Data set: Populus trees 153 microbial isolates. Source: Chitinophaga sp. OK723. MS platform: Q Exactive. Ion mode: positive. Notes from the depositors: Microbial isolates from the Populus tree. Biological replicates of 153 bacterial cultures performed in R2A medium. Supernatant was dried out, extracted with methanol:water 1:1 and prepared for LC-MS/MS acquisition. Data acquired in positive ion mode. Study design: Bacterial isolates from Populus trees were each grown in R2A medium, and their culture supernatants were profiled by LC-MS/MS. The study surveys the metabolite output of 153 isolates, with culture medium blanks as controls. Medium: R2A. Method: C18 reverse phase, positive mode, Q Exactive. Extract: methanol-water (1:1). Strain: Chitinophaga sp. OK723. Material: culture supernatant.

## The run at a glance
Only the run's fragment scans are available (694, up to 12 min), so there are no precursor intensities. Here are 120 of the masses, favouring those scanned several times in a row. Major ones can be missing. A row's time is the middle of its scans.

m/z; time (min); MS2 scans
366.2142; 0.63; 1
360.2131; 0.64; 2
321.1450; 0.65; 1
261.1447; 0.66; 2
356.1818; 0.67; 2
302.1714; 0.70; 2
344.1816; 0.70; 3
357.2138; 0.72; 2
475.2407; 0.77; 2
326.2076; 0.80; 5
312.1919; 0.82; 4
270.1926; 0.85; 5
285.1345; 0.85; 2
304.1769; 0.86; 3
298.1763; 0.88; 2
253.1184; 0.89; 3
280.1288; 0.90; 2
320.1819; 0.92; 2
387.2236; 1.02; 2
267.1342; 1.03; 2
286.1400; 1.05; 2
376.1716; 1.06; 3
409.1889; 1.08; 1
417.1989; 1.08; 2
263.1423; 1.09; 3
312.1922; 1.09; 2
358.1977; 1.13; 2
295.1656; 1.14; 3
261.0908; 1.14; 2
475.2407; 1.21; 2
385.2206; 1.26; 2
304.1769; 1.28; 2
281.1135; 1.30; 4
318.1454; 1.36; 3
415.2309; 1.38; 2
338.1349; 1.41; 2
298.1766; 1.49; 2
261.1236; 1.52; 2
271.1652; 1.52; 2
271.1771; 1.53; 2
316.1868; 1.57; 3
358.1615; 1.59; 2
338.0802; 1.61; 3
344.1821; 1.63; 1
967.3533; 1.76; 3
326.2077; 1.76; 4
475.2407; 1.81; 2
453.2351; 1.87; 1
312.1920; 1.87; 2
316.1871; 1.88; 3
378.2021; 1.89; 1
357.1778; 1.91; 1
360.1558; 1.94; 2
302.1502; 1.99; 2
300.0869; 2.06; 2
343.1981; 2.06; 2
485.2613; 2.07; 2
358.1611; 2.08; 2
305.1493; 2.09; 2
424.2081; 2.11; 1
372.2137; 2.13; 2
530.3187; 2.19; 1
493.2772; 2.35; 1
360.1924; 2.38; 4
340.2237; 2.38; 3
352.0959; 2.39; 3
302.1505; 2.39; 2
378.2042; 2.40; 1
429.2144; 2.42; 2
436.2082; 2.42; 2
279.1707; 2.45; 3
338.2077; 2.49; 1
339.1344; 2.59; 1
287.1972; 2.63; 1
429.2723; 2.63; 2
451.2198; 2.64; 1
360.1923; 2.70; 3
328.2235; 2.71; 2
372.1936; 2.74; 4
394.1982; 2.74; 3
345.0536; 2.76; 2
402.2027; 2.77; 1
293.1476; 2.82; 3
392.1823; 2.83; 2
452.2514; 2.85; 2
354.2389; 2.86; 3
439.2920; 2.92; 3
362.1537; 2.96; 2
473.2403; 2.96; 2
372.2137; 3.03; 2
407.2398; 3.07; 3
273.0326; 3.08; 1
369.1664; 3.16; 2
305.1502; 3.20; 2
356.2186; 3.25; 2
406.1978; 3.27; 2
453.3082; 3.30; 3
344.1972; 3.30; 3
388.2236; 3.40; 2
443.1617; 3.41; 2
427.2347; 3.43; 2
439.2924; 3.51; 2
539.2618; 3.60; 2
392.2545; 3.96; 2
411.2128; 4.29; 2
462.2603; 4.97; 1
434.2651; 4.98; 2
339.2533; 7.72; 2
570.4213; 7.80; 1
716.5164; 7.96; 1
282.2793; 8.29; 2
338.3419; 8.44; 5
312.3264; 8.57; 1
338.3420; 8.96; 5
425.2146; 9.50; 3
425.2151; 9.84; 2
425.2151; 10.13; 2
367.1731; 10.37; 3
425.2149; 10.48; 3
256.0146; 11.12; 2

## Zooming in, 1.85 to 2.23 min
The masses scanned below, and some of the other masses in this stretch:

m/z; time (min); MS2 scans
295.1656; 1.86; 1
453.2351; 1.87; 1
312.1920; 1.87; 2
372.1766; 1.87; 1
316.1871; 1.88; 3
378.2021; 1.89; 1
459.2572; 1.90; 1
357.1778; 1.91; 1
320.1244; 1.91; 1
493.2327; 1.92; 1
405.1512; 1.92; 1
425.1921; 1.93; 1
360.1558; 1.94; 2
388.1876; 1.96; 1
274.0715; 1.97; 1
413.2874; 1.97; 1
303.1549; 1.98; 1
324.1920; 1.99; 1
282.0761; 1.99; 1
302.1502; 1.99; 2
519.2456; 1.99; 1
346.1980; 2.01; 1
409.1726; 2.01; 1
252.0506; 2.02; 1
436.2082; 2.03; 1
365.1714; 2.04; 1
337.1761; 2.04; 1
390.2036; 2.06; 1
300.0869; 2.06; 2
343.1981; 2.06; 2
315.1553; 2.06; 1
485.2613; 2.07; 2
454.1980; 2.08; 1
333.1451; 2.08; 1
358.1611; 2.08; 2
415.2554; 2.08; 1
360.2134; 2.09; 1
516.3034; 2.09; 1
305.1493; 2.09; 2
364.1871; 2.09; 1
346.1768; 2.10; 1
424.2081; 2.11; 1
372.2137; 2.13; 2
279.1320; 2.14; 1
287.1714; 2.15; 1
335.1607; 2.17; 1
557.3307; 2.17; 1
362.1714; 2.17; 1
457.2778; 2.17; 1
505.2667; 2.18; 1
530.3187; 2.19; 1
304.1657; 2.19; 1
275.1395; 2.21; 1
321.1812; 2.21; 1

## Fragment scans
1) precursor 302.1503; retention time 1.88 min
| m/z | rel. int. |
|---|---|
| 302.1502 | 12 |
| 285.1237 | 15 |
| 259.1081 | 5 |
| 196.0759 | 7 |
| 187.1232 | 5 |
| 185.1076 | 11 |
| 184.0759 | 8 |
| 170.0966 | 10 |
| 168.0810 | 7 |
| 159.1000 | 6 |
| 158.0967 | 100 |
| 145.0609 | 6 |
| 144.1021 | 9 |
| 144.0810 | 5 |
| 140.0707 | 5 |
Fragments: 285.1237 C16H17N2O3+, 158.0967 C11H12N+. Ion C16H20N3O3+, likely [M+H]+ of C16H19N3O3; structure open. (p = 0.99).
Structure candidates for C16H19N3O3 [M+H]+, most likely first:
- CC(NC(=O)C1Cc2c([nH]c3ccccc23)C(C)N1)C(=O)O (in silico), p=0.16
- other, p=0.84

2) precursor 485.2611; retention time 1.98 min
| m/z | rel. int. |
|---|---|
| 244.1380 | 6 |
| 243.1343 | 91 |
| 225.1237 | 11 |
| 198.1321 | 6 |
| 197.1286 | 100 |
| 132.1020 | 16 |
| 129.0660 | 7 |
The ion is C22H37N4O8+. (p = 0.98)

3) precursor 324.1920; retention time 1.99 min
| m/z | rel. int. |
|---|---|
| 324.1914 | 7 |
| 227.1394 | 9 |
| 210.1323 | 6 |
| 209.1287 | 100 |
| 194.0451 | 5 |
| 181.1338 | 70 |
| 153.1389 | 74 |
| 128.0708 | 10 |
Ion C16H26N3O4+, likely [M+H]+ of C16H25N3O4; structure open. (p = 0.98)

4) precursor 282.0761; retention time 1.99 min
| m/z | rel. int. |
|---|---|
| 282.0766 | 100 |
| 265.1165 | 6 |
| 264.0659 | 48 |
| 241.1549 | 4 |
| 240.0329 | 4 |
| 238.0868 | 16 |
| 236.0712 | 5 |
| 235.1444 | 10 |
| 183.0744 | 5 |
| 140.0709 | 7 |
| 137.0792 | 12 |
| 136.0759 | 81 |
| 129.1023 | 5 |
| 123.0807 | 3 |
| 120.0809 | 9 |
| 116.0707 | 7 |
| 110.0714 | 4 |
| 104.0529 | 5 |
Losses from the precursor: H2O to 264.0659, CO2 to 238.0868. Small ions: 140.0709 C7H10NO2+, 116.0707 C5H10NO2+. Formula candidates: C16H12NO4+ 0.96. If right, neutral C16H11NO4, [M+H]+.

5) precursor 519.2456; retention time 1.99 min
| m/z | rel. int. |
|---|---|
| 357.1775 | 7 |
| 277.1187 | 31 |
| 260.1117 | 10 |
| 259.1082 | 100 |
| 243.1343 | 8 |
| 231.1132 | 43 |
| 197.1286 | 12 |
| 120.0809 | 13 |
Ion formula probably C25H35N4O8+. (p = 0.81)

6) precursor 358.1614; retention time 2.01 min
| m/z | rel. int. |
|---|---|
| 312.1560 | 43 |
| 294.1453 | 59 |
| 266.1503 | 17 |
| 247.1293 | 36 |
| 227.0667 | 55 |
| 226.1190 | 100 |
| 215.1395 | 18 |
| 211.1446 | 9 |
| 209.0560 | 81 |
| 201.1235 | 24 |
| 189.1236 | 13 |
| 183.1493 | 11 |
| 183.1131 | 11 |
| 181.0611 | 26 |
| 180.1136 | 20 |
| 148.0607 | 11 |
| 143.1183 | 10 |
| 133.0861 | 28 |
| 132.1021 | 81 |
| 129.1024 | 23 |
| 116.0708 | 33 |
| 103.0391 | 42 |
Assigned product ions: 226.1190 C10H16N3O3+, 132.1021 C6H14NO2+. Ion C15H24N3O7+, likely [M+H]+ of C15H23N3O7; structure open. (p = 0.81)

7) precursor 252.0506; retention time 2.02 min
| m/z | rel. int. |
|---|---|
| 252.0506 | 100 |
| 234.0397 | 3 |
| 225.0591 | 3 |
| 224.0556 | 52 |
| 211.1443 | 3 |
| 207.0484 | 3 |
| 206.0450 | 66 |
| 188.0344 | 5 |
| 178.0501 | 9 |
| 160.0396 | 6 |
Fragments: 224.0556 C10H10NO5+, 206.0450 C10H8NO4+, 178.0501 C9H8NO3+, 160.0396 C9H6NO2+. Ion C11H10NO6+, likely [M+H]+ of C11H9NO6; structure open. (p = 0.94).
Structure candidates for C11H9NO6 [M+H]+, most likely first:
- O=C(O)c1cc(C(=O)O)c2c(n1)C(O)C(O)C=C2 (in silico), p=0.13
- other, p=0.87

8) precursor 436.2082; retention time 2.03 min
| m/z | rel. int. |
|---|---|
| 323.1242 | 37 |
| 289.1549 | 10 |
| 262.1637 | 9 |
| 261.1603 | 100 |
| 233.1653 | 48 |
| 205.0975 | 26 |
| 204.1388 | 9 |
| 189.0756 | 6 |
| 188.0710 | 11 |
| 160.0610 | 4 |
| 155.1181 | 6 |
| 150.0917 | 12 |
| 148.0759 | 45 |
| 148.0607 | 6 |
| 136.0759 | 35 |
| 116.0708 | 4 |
Ion C21H30N3O7+, likely [M+H]+ of C21H29N3O7; structure open. (p = 0.90)

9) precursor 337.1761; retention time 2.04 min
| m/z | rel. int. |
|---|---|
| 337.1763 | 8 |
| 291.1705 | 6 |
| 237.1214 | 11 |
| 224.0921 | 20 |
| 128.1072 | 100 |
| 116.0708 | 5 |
Fragments: 291.1705 C16H23N2O3+, 224.0921 C11H14NO4+, 128.1072 C7H14NO+. Ion C17H25N2O5+, likely [M+H]+ of C17H24N2O5; structure open. (p = 0.97) Likely class: Carboxylic acids and derivatives.

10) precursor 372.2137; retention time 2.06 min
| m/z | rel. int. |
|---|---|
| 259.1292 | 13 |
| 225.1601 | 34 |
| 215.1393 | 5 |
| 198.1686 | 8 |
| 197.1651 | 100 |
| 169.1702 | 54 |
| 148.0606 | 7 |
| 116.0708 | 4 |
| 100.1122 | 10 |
Ion C17H30N3O6+, likely [M+H]+ of C17H29N3O6; structure open. (p = 0.96)

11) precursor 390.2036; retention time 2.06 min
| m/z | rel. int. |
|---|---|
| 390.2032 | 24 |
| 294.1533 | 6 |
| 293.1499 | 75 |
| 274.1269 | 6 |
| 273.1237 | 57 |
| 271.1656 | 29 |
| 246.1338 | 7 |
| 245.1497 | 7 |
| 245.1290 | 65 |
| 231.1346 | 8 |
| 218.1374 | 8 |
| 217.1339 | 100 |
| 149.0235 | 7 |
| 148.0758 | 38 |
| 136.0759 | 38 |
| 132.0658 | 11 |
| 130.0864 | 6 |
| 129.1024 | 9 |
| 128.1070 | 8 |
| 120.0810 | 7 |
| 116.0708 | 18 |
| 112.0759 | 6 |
Assigned ions: 293.1499 C15H21N2O4+, 273.1237 C15H17N2O3+, 245.1290 C14H17N2O2+, 217.1339 C13H17N2O+. Ion C20H28N3O5+, likely [M+H]+ of C20H27N3O5; structure open. (p = 0.81)

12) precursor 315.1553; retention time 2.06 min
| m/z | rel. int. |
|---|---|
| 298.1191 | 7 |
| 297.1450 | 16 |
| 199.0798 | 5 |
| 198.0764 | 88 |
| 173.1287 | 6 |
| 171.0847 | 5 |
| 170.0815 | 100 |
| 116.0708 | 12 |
Fragment formulas: 297.1450 C14H21N2O5+, 198.0764 C9H12NO4+, 170.0815 C8H12NO3+, 116.0708 C5H10NO2+. Ion C14H23N2O6+, likely [M+H]+ of C14H22N2O6; structure open. (p = 0.99).
Structure candidates for C14H22N2O6 [M+H]+, most likely first:
- CC(C)C(NC(=O)C1CCCN1C(=O)CCC(=O)O)C(=O)O (in silico), p=0.21
- other, p=0.79

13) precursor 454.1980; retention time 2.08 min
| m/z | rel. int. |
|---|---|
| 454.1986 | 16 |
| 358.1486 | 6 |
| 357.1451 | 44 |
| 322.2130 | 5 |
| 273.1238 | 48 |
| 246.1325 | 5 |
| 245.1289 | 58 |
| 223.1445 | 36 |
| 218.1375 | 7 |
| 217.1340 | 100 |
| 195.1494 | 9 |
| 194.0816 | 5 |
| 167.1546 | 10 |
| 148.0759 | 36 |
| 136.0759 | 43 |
Ion C24H28N3O6+, likely [M+H]+ of C24H27N3O6; structure open. (p = 0.96) Likely class: Carboxylic acids and derivatives.

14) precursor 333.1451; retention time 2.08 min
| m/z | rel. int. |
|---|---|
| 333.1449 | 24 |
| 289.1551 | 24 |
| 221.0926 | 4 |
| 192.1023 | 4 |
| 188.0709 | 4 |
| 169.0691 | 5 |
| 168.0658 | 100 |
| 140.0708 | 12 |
Losses from the precursor: CO2 to 289.1551. Ion C17H21N2O5+, likely [M+H]+ of C17H20N2O5; structure open. (p = 0.85) Likely class: Carboxylic acids and derivatives.

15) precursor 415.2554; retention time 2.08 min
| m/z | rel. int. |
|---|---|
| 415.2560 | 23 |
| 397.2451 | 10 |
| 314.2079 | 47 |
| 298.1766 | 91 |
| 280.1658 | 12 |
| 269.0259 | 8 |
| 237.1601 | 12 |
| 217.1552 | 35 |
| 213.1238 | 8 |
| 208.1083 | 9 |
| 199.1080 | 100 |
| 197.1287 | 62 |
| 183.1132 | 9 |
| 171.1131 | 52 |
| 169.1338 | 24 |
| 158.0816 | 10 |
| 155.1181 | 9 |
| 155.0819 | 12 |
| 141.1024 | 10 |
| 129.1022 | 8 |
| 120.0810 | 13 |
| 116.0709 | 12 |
Ion C19H35N4O6+, likely [M+H]+ of C19H34N4O6; structure open. (p = 0.97) Likely class: Polypeptides.

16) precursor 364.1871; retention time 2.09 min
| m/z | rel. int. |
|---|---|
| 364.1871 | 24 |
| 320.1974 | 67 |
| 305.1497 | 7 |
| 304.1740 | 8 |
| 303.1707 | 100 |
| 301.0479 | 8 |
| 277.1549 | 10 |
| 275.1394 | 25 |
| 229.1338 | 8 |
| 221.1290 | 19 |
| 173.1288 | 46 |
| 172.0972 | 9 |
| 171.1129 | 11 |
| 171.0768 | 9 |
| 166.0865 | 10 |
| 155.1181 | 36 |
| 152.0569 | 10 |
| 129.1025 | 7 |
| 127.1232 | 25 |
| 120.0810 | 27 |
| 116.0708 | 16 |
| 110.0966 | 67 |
Ion formula probably C18H26N3O5+. (p = 0.60)

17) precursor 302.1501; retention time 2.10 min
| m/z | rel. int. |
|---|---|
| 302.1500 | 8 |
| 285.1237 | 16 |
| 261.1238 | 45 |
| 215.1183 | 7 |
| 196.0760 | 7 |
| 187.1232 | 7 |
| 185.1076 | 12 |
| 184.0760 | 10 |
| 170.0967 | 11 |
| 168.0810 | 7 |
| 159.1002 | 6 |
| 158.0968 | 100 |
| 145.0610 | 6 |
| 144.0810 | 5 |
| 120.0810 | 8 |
The ion is C16H20N3O3+. (p = 1.00)

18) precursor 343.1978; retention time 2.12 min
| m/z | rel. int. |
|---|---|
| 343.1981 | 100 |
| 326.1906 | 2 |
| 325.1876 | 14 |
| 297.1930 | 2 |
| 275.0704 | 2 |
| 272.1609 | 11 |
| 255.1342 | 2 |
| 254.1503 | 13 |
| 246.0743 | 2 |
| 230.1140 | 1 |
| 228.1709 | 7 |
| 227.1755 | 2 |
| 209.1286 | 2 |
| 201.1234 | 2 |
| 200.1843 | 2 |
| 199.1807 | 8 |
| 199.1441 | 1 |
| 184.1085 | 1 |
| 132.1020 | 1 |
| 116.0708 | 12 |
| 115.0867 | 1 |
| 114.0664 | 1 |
Fragment formulas: 325.1876 C15H25N4O4+, 254.1503 C12H20N3O3+. Ion formula probably C15H27N4O5+. (p = 0.81)

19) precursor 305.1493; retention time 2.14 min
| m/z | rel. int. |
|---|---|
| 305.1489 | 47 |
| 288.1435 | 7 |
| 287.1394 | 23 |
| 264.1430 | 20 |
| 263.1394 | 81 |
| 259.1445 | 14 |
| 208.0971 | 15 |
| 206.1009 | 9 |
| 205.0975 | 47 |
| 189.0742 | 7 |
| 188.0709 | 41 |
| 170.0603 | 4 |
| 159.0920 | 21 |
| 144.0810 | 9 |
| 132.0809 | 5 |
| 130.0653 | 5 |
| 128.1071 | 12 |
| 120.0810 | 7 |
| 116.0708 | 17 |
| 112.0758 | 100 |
Assigned ions: 263.1394 C14H19N2O3+, 205.0975 C11H13N2O2+, 188.0709 C11H10NO2+, 112.0758 C6H10NO+. Ion formula probably C16H21N2O4+. (p = 0.76)

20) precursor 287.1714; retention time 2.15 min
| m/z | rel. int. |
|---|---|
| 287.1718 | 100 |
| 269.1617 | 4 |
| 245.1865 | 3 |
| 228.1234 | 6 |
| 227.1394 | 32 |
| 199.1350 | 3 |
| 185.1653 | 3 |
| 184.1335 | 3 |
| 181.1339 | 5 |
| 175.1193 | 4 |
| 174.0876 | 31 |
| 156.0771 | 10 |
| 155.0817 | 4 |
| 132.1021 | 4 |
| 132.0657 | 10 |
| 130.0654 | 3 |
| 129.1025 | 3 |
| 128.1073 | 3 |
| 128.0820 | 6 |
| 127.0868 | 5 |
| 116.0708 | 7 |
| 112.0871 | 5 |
Ion C12H23N4O4+, likely [M+H]+ of C12H22N4O4; structure open. (p = 0.93) Likely class: Carboxylic acids and derivatives.

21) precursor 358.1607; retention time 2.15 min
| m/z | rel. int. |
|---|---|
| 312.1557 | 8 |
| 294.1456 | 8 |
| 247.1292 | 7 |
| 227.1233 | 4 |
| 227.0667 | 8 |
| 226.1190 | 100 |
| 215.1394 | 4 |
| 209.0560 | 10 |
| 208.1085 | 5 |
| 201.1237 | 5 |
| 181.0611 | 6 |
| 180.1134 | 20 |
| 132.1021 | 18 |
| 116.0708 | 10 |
Ion C15H24N3O7+, likely [M+H]+ of C15H23N3O7; structure open. (p = 0.81)

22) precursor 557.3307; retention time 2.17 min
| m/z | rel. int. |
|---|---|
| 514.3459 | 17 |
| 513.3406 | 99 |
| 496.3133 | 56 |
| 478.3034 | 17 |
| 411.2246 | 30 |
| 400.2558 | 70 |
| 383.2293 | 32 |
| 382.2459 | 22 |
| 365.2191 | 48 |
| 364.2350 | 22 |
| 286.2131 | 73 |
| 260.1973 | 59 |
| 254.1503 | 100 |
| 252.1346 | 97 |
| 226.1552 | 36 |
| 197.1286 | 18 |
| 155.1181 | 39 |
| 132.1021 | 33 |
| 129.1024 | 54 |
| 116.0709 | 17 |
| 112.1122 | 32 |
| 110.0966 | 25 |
Losses from the precursor: CO2 to 513.3406. Ion formula probably C25H45N6O8+. (p = 0.65)

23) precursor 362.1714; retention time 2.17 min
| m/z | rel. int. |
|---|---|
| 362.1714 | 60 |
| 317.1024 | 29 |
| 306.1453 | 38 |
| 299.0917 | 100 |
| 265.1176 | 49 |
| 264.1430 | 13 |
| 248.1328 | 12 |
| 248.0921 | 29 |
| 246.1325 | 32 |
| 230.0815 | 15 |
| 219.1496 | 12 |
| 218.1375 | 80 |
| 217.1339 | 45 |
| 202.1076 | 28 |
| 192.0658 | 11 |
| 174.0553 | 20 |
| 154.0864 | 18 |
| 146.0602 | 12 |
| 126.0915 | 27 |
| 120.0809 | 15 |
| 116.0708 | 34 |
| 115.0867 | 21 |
Ion C18H24N3O5+, likely [M+H]+ of C18H23N3O5; structure open. A better scan would help confirm this. (p = 0.83)

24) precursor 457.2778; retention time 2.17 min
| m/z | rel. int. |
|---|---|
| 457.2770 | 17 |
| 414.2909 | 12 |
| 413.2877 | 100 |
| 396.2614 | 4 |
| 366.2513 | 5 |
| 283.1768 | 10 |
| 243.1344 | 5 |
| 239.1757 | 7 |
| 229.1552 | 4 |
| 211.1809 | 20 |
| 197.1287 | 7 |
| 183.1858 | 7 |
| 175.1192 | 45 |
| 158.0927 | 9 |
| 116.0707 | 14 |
Losses from the precursor: CO2 to 413.2877. Small ions: 158.0927 C6H12N3O2+, 116.0707 C5H10NO2+.

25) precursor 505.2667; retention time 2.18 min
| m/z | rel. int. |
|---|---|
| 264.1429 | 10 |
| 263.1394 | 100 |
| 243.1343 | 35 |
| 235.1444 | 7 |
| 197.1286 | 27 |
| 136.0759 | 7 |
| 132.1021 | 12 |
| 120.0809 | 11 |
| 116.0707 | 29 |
The ion is C25H37N4O7+. (p = 0.95)

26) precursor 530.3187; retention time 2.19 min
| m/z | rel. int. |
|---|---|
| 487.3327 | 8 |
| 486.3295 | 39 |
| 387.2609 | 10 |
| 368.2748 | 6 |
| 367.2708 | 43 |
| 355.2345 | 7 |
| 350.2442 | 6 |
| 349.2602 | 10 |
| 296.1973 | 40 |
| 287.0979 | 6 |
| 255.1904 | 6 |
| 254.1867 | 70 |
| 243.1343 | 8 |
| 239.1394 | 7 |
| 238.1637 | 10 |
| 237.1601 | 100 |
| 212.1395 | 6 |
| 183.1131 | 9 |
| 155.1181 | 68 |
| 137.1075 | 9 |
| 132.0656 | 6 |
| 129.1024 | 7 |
Losses from the precursor: CO2 to 486.3295. Small ions: 155.1181 C8H15N2O+, 137.1075 C8H13N2+, 132.0656 C5H10NO3+, 129.1024 C6H13N2O+. Formula candidates: C24H44N5O8+ 0.16.

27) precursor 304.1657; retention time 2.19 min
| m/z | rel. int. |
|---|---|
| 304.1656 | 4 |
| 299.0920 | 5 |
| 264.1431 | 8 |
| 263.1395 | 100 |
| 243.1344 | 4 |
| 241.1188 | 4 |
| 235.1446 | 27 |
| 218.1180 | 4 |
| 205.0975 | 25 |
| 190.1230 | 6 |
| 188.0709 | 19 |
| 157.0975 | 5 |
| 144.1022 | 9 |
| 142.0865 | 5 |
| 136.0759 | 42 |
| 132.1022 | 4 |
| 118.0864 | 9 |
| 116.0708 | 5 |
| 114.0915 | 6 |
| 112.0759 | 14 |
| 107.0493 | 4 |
Assigned product ions: 263.1395 C14H19N2O3+, 136.0759 C8H10NO+. Ion formula probably C16H22N3O3+. (p = 0.84)

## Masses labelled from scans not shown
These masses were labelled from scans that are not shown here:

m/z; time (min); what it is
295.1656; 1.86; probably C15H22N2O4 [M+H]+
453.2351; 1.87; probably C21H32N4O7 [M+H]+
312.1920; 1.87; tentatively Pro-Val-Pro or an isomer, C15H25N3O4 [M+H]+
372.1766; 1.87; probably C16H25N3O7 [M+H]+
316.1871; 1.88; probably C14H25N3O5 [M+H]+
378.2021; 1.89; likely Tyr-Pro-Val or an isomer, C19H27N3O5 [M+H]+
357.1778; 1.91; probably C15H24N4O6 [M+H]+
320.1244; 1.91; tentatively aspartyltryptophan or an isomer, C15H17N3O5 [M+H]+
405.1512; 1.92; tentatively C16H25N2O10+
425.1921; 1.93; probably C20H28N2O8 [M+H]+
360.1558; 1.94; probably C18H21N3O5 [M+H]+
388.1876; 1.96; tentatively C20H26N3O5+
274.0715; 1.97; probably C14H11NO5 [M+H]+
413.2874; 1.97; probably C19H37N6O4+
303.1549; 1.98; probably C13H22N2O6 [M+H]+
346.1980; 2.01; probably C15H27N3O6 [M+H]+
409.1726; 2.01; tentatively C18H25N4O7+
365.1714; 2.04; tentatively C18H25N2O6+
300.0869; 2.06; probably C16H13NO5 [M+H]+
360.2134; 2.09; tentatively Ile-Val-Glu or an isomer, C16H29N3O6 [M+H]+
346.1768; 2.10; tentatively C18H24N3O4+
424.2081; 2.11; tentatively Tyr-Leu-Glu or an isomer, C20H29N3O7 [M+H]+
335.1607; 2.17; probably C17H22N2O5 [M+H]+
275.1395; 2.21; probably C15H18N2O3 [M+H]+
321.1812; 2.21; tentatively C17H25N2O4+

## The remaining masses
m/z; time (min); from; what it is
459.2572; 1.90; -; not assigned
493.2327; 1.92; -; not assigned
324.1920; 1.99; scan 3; probably C16H25N3O4 [M+H]+
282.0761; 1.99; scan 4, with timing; probably [M+H-H2O]+ of the molecule that gives 300.0869 (C16H13NO5)
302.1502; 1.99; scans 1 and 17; probably C16H19N3O3 [M+H]+
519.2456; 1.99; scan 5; tentatively C25H35N4O8+
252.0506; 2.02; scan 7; probably C11H9NO6 [M+H]+
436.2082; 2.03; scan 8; probably C21H29N3O7 [M+H]+
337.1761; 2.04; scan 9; probably C17H24N2O5 [M+H]+
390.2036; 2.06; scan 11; probably C20H27N3O5 [M+H]+
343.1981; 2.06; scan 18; tentatively C15H27N4O5+
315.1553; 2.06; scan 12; probably C14H22N2O6 [M+H]+
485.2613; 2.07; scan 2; C22H37N4O8+
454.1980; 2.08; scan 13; probably C24H27N3O6 [M+H]+
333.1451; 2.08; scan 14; probably C17H20N2O5 [M+H]+
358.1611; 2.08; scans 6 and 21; probably C15H23N3O7 [M+H]+
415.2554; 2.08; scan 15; probably C19H34N4O6 [M+H]+
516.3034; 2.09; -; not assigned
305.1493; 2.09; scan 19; tentatively C16H21N2O4+
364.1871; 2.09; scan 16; tentatively C18H26N3O5+
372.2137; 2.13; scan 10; probably C17H29N3O6 [M+H]+
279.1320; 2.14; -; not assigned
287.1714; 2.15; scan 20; probably C12H22N4O4 [M+H]+
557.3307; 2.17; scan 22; tentatively C25H45N6O8+
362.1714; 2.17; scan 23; probably C18H23N3O5 [M+H]+
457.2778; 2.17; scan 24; not assigned
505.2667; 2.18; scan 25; C25H37N4O7+
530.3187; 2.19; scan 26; not assigned
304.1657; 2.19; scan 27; tentatively C16H22N3O3+

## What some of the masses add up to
- At 2.06 min, 2 masses probably come from one molecule, C16H13NO5: 300.0869 [M+H]+ and 282.0761 [M+H-H2O]+.